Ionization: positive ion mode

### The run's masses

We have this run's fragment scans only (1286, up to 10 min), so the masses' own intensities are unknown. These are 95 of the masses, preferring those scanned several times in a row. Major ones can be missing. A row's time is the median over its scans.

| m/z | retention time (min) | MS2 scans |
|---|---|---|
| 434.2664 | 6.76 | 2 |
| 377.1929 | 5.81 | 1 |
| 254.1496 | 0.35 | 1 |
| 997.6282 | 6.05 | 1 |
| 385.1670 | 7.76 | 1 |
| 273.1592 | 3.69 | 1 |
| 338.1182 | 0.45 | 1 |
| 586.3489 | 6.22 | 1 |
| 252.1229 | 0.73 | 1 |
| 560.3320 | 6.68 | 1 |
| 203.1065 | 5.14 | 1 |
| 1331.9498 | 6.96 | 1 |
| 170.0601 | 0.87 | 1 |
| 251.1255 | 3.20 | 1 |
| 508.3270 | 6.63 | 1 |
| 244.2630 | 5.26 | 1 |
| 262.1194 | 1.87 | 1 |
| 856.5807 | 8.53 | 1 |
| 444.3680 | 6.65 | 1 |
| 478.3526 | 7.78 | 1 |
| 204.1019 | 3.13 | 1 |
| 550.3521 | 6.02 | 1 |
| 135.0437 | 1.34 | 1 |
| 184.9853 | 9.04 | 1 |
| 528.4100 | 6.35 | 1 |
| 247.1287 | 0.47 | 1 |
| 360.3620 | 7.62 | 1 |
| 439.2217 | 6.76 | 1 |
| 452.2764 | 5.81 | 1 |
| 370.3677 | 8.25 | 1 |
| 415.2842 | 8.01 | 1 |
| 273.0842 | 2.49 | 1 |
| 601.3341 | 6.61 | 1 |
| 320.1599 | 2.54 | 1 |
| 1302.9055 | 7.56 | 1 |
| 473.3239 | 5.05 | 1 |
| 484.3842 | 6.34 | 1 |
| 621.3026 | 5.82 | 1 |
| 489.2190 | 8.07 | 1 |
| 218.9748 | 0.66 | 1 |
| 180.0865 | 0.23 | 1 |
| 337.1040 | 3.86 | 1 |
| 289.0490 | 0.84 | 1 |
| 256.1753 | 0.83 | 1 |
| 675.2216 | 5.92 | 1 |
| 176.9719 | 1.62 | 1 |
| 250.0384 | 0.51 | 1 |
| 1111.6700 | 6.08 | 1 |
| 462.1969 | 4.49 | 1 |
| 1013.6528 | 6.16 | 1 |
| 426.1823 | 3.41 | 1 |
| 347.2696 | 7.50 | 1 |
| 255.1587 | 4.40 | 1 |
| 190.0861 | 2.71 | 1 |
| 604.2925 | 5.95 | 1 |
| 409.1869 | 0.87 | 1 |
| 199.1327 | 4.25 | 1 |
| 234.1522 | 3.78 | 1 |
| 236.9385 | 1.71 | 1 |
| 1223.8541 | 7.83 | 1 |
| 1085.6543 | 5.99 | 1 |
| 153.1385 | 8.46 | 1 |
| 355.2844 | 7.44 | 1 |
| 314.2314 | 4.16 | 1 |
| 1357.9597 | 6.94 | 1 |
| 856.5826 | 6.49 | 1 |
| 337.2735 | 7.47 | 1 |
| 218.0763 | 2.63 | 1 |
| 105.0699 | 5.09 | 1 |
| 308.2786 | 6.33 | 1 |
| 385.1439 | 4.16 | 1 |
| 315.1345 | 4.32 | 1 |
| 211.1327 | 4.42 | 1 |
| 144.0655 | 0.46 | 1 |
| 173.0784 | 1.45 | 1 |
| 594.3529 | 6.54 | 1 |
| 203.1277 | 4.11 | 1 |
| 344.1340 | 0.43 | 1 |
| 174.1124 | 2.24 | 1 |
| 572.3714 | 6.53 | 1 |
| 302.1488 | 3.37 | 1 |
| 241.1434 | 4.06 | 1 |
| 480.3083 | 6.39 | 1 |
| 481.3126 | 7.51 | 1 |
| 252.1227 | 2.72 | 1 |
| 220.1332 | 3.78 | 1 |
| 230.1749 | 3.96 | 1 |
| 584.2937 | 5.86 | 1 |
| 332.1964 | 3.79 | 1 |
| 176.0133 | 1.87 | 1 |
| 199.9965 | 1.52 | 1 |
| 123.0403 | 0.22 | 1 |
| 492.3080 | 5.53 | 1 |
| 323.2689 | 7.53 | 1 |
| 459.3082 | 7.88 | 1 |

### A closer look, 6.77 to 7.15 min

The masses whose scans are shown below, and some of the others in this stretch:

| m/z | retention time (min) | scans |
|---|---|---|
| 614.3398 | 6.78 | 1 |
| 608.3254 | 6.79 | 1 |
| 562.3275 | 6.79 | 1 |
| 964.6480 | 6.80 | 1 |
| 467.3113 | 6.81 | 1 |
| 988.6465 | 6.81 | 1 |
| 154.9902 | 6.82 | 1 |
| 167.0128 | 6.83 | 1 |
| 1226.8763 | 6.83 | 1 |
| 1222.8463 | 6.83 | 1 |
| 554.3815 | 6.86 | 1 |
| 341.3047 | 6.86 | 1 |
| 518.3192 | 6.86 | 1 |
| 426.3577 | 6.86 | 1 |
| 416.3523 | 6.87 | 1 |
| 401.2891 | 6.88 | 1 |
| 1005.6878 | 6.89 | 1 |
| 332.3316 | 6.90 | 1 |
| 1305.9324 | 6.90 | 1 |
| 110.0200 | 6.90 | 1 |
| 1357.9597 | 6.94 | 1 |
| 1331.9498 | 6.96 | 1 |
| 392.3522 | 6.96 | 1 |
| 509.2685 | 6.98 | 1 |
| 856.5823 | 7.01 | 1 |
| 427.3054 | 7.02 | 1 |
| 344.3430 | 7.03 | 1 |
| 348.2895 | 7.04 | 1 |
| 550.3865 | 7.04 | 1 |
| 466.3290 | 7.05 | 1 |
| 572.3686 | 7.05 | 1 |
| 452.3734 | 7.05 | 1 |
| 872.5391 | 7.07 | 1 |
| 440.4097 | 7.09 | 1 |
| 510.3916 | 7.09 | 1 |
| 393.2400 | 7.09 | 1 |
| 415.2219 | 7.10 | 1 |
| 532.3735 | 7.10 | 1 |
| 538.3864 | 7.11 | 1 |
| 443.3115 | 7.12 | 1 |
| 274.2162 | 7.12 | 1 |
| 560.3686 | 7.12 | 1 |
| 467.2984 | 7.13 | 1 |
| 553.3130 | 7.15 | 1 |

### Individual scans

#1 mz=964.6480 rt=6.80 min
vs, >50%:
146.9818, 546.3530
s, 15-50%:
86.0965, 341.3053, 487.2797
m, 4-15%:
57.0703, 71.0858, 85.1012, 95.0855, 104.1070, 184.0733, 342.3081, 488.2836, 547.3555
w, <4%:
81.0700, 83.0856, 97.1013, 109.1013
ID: Fragments with one fitting formula: 104.1070 C5H14NO+, 86.0965 C5H12N+, 71.0858 C5H11+, 57.0703 C4H9+. No confident formula. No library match.

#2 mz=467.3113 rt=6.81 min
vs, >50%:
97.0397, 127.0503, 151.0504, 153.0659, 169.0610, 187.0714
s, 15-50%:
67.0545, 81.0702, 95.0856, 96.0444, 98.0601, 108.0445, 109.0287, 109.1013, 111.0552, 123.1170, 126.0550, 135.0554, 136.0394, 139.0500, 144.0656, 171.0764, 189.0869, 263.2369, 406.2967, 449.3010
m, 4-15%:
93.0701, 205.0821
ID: Ion formula probably C25H43N2O6+.
Peak formulas, by exact mass: 67.0545 C5H7+ | 81.0702 C6H9+ | 93.0701 C7H9+ | 95.0856 C7H11+ | 96.0444 C5H6NO+ | 97.0397 C4H5N2O+ | 98.0601 C5H8NO+ | 108.0445 C6H6NO+ | 109.0287 C6H5O2+ | 109.1013 C8H13+ | 111.0552 C5H7N2O+ | 123.1170 C9H15+ | 126.0550 C6H8NO2+ | 127.0503 C5H7N2O2+ | 135.0554 C7H7N2O+ | 136.0394 C7H6NO2+ | 139.0500 C6H7N2O2+ | 144.0656 C6H10NO3+ | 151.0504 C7H7N2O2+ | 153.0659 C7H9N2O2+ | 169.0610 C7H9N2O3+ | 171.0764 C7H11N2O3+ | 187.0714 C7H11N2O4+ | 189.0869 C7H13N2O4+ | 205.0821 C7H13N2O5+ | 263.2369 C18H31O+ | 406.2967 C24H40NO4+ (CH3NO2 lost) | 449.3010 C25H41N2O5+ (H2O lost)

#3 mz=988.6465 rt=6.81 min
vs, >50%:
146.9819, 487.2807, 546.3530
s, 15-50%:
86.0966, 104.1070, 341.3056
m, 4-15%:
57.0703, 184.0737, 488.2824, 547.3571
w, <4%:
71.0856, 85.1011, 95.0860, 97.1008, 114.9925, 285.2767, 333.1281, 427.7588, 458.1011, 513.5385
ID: Fragments with one fitting formula: 104.1070 C5H14NO+, 86.0966 C5H12N+. Possible markers: 104.1070 (choline). No confident formula. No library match.

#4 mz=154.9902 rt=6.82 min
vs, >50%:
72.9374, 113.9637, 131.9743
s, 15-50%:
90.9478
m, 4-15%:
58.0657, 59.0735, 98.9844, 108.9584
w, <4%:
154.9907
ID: Likely inorganic or metal-containing ion.

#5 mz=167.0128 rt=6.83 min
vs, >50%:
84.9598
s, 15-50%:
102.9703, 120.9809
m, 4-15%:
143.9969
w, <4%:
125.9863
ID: Likely inorganic or metal-containing ion.

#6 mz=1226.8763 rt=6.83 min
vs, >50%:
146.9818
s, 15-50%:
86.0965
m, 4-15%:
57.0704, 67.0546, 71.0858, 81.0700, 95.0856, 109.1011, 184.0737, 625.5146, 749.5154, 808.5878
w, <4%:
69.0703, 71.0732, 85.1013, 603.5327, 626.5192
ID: Fragments with one fitting formula: 95.0856 C7H11+, 86.0965 C5H12N+, 81.0700 C6H9+, 67.0546 C5H7+, 57.0704 C4H9+. No confident formula. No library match.

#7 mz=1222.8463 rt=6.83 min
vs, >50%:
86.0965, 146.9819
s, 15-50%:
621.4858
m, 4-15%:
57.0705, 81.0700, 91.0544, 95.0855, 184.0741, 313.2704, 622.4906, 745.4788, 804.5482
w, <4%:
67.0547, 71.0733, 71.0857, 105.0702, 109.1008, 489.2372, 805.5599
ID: Fragments with one fitting formula: 95.0855 C7H11+, 91.0544 C7H7+, 86.0965 C5H12N+, 81.0700 C6H9+, 57.0705 C4H9+. No confident formula. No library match.

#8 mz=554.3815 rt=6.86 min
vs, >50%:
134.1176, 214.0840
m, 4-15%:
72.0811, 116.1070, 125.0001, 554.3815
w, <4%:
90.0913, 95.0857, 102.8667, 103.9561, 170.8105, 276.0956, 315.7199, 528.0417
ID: Ion formula C27H57NO8P+; adduct and structure open. Class: Glycerophospholipids.
Peak formulas, by exact mass: 72.0811 C4H10N+ | 116.1070 C6H14NO+ | 125.0001 C2H6O4P+ | 134.1176 C6H16NO2+ | 214.0840 C6H17NO5P+ | 554.3815 C27H57NO8P+ (precursor)

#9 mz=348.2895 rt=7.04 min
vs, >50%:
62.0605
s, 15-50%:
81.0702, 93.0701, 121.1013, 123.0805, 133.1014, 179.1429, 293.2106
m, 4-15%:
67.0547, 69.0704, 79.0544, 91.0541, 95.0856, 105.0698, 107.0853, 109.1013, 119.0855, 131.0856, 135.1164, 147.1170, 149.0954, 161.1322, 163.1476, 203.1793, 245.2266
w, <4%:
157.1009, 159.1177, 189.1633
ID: Level 3: NAE 20:4 | C22H37NO2 | [M+H]+.
Peak formulas, by exact mass: 62.0605 C2H8NO+ | 67.0547 C5H7+ | 69.0704 C5H9+ | 79.0544 C6H7+ | 81.0702 C6H9+ | 91.0541 C7H7+ | 93.0701 C7H9+ | 95.0856 C7H11+ | 105.0698 C8H9+ | 107.0853 C8H11+ | 109.1013 C8H13+ | 119.0855 C9H11+ | 121.1013 C9H13+ | 123.0805 C8H11O+ | 131.0856 C10H11+ | 133.1014 C10H13+ | 135.1164 C10H15+ | 147.1170 C11H15+ | 149.0954 C10H13O+ | 161.1322 C12H17+ | 163.1476 C12H19+ | 179.1429 C12H19O+ | 203.1793 C15H23+ | 245.2266 C18H29+

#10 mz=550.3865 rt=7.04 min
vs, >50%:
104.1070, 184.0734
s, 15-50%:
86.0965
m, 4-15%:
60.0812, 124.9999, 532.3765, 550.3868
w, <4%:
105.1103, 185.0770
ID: Lipid: LPC 20:1 (C28H56NO7P, [M+H]+). Double-bond position and branching are not determined.
Peak formulas, by exact mass: 60.0812 C3H10N+ | 86.0965 C5H12N+ | 104.1070 C5H14NO+ | 124.9999 C2H6O4P+ | 184.0734 C5H15NO4P+ | 532.3765 C28H55NO6P+ (H2O lost) | 550.3868 C28H57NO7P+ (precursor)

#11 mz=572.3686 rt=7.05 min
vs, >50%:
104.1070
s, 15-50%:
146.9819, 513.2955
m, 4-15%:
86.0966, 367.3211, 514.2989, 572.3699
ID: Elutes with scan 10, and together they fit one molecule, C28H56NO7P, as [M+H]+ there and [M+Na]+ here. So this ion is probably C28H56NNaO7P+.
Peak formulas, by exact mass: 86.0966 C5H12N+ | 104.1070 C5H14NO+ | 146.9819 C2H5NaO4P+ | 367.3211 C23H43O3+ | 513.2955 C25H47NaO7P+ (C3H9N lost) | 572.3699 C28H56NNaO7P+ (precursor)

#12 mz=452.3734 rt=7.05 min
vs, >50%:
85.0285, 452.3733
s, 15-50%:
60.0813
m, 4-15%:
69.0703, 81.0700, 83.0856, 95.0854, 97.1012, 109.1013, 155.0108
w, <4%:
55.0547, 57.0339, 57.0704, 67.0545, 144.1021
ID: Ion formula C27H50NO4+; adduct and structure open. Class: Fatty Acyls.
Peak formulas, by exact mass: 60.0813 C3H10N+ | 69.0703 C5H9+ | 81.0700 C6H9+ | 83.0856 C6H11+ | 85.0285 C4H5O2+ | 95.0854 C7H11+ | 97.1012 C7H13+ | 109.1013 C8H13+ | 452.3733 C27H50NO4+ (precursor)

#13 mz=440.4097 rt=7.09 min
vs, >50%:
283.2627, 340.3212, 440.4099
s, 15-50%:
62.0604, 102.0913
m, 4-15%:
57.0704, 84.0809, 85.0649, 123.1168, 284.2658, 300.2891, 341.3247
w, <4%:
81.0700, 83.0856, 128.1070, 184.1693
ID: Ion C27H54NO3+, likely [M+H]+ of C27H53NO3; structure open. Class: Fatty Acyls.
Ranked candidates for C27H53NO3 [M+H]+: CCCCCCCCCCCCCCCC(=O)OCCN1C(C)(C)CC(O)CC1(C)C (in silico) (0.20) | something else (0.80)
Peak formulas, by exact mass: 57.0704 C4H9+ | 62.0604 C2H8NO+ | 81.0700 C6H9+ | 84.0809 C5H10N+ | 85.0649 C5H9O+ | 102.0913 C5H12NO+ | 123.1168 C9H15+ | 283.2627 C18H35O2+ | 300.2891 C18H38NO2+ | 340.3212 C21H42NO2+ | 440.4099 C27H54NO3+ (precursor)

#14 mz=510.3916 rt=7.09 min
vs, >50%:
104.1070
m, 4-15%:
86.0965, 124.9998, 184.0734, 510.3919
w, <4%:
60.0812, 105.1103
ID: [M+H]+ of LPC O-18:0, C26H56NO6P; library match, given at the level the spectrum supports. Belongs to ether lysophosphatidylcholine.
Peak formulas, by exact mass: 60.0812 C3H10N+ | 86.0965 C5H12N+ | 104.1070 C5H14NO+ | 124.9998 C2H6O4P+ | 184.0734 C5H15NO4P+ | 510.3919 C26H57NO6P+ (precursor)

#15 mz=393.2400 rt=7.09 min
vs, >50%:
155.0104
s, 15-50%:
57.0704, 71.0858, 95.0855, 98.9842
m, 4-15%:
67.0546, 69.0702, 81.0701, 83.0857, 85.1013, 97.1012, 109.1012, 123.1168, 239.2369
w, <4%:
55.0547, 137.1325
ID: Ion formula C19H38O6P+; adduct and structure open. Class: Glycerophospholipids.
Peak formulas, by exact mass: 57.0704 C4H9+ | 67.0546 C5H7+ | 69.0702 C5H9+ | 71.0858 C5H11+ | 81.0701 C6H9+ | 83.0857 C6H11+ | 85.1013 C6H13+ | 95.0855 C7H11+ | 97.1012 C7H13+ | 98.9842 H4O4P+ | 109.1012 C8H13+ | 123.1168 C9H15+ | 155.0104 C3H8O5P+ | 239.2369 C16H31O+

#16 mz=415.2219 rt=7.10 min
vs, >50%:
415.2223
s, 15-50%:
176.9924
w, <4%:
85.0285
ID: [M+Na]+ of C19H37O6P; a weak lead is CPA(16:0/0:0), CCCCCCCCCCCCCCCC(=O)OCC1COP(=O)(O)O1 or something close to it. A better scan would help confirm this.
Peak formulas, by exact mass: 85.0285 C4H5O2+ | 176.9924 C3H7NaO5P+ | 415.2223 C19H37NaO6P+ (precursor)

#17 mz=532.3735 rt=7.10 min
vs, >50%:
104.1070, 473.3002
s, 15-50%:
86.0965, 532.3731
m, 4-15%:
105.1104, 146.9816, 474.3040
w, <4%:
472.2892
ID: Appears at about the same time as scan 14, and together they fit one molecule, C26H56NO6P, as [M+H]+ there and [M+Na]+ here. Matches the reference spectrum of LPC O-18:0: C26H56NO6P, ion [M+Na]+. Class: ether lysophosphatidylcholine.
Peak formulas, by exact mass: 86.0965 C5H12N+ | 104.1070 C5H14NO+ | 146.9816 C2H5NaO4P+ | 473.3002 C23H47NaO6P+ (C3H9N lost) | 532.3731 C26H56NNaO6P+ (precursor)

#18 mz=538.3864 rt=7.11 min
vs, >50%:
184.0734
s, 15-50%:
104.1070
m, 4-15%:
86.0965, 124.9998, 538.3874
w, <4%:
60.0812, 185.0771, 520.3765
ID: LPC 19:0, C27H56NO7P, [M+H]+; lysophosphatidylcholine by its class-specific fragments.
Peak formulas, by exact mass: 86.0965 C5H12N+ | 104.1070 C5H14NO+ | 124.9998 C2H6O4P+ | 184.0734 C5H15NO4P+ | 538.3874 C27H57NO7P+ (precursor)

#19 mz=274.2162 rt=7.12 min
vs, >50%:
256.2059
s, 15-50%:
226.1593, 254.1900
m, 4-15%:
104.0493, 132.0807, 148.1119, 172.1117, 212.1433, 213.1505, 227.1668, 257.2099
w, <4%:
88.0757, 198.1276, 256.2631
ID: Ion formula probably C18H28NO+.
Peak formulas, by exact mass: 104.0493 C7H6N+ | 132.0807 C9H10N+ | 148.1119 C10H14N+ | 172.1117 C12H14N+ | 212.1433 C15H18N+ | 226.1593 C16H20N+ | 256.2059 C18H26N+ (H2O lost)

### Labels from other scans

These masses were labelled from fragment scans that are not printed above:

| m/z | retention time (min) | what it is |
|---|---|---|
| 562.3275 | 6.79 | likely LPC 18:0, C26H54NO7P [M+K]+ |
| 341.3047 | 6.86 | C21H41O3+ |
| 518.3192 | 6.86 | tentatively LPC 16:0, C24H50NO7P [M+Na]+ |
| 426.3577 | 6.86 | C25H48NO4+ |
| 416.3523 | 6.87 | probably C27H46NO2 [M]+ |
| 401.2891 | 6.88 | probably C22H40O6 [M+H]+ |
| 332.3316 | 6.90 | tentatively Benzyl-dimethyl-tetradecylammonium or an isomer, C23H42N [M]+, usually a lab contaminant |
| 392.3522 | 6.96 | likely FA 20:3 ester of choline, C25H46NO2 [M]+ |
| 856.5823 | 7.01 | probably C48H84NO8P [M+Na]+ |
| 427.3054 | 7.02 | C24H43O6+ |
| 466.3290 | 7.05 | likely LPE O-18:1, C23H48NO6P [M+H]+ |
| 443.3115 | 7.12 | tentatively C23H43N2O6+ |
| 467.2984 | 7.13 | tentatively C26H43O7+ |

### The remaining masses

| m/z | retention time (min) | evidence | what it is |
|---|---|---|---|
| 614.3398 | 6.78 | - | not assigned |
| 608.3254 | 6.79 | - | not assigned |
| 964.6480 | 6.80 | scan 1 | not assigned |
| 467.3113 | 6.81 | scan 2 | tentatively C25H43N2O6+ |
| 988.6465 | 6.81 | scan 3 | not assigned |
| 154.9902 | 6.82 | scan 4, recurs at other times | probably an inorganic or metal-containing ion (perhaps background, or a peak's tail) |
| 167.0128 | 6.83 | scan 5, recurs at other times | probably an inorganic or metal-containing ion (perhaps background, or a peak's tail) |
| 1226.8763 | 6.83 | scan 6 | not assigned |
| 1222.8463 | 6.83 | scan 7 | not assigned |
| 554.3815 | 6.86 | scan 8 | C27H57NO8P+ |
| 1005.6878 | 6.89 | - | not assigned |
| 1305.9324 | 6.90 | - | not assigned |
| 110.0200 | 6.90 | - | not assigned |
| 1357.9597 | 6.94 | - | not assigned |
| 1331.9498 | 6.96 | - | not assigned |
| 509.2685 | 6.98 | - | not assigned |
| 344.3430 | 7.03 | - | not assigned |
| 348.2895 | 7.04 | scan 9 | NAE 20:4, C22H37NO2 [M+H]+ |
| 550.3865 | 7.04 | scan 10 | LPC 20:1, C28H56NO7P [M+H]+ |
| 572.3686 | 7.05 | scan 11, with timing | probably [M+Na]+ of the molecule that gives 550.3865 (LPC 20:1) |
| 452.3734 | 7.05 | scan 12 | C27H50NO4+ |
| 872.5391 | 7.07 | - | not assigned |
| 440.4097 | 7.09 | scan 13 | probably C27H53NO3 [M+H]+ |
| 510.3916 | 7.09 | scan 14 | putatively LPC O-18:0, C26H56NO6P [M+H]+ |
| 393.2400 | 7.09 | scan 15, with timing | probably [M+H]+ of the molecule that gives 415.2219 (tentatively CPA(16:0/0:0) or an isomer) |
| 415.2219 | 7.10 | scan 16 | tentatively CPA(16:0/0:0) or an isomer, C19H37O6P [M+Na]+ |
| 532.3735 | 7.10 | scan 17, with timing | probably [M+Na]+ of the molecule that gives 510.3916 (putatively LPC O-18:0) |
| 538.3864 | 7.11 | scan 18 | LPC 19:0, C27H56NO7P [M+H]+ |
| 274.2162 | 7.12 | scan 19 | tentatively C18H28NO+ |
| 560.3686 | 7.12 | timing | probably [M+Na]+ of the molecule that gives 538.3864 (LPC 19:0) |
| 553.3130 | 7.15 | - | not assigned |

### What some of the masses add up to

- At 7.04 min, 2 masses probably come from one molecule, LPC 20:1 (C28H56NO7P): 550.3865 [M+H]+ and 572.3686 [M+Na]+.
- At 7.09 min, 2 masses probably come from one molecule, putatively LPC O-18:0 (C26H56NO6P): 510.3916 [M+H]+ and 532.3735 [M+Na]+.
- At 7.10 min, 2 masses probably come from one molecule, tentatively CPA(16:0/0:0) or an isomer (C19H37O6P): 415.2219 [M+Na]+ and 393.2400 [M+H]+.
- At 7.11 min, 2 masses probably come from one molecule, LPC 19:0 (C27H56NO7P): 538.3864 [M+H]+ and 560.3686 [M+Na]+.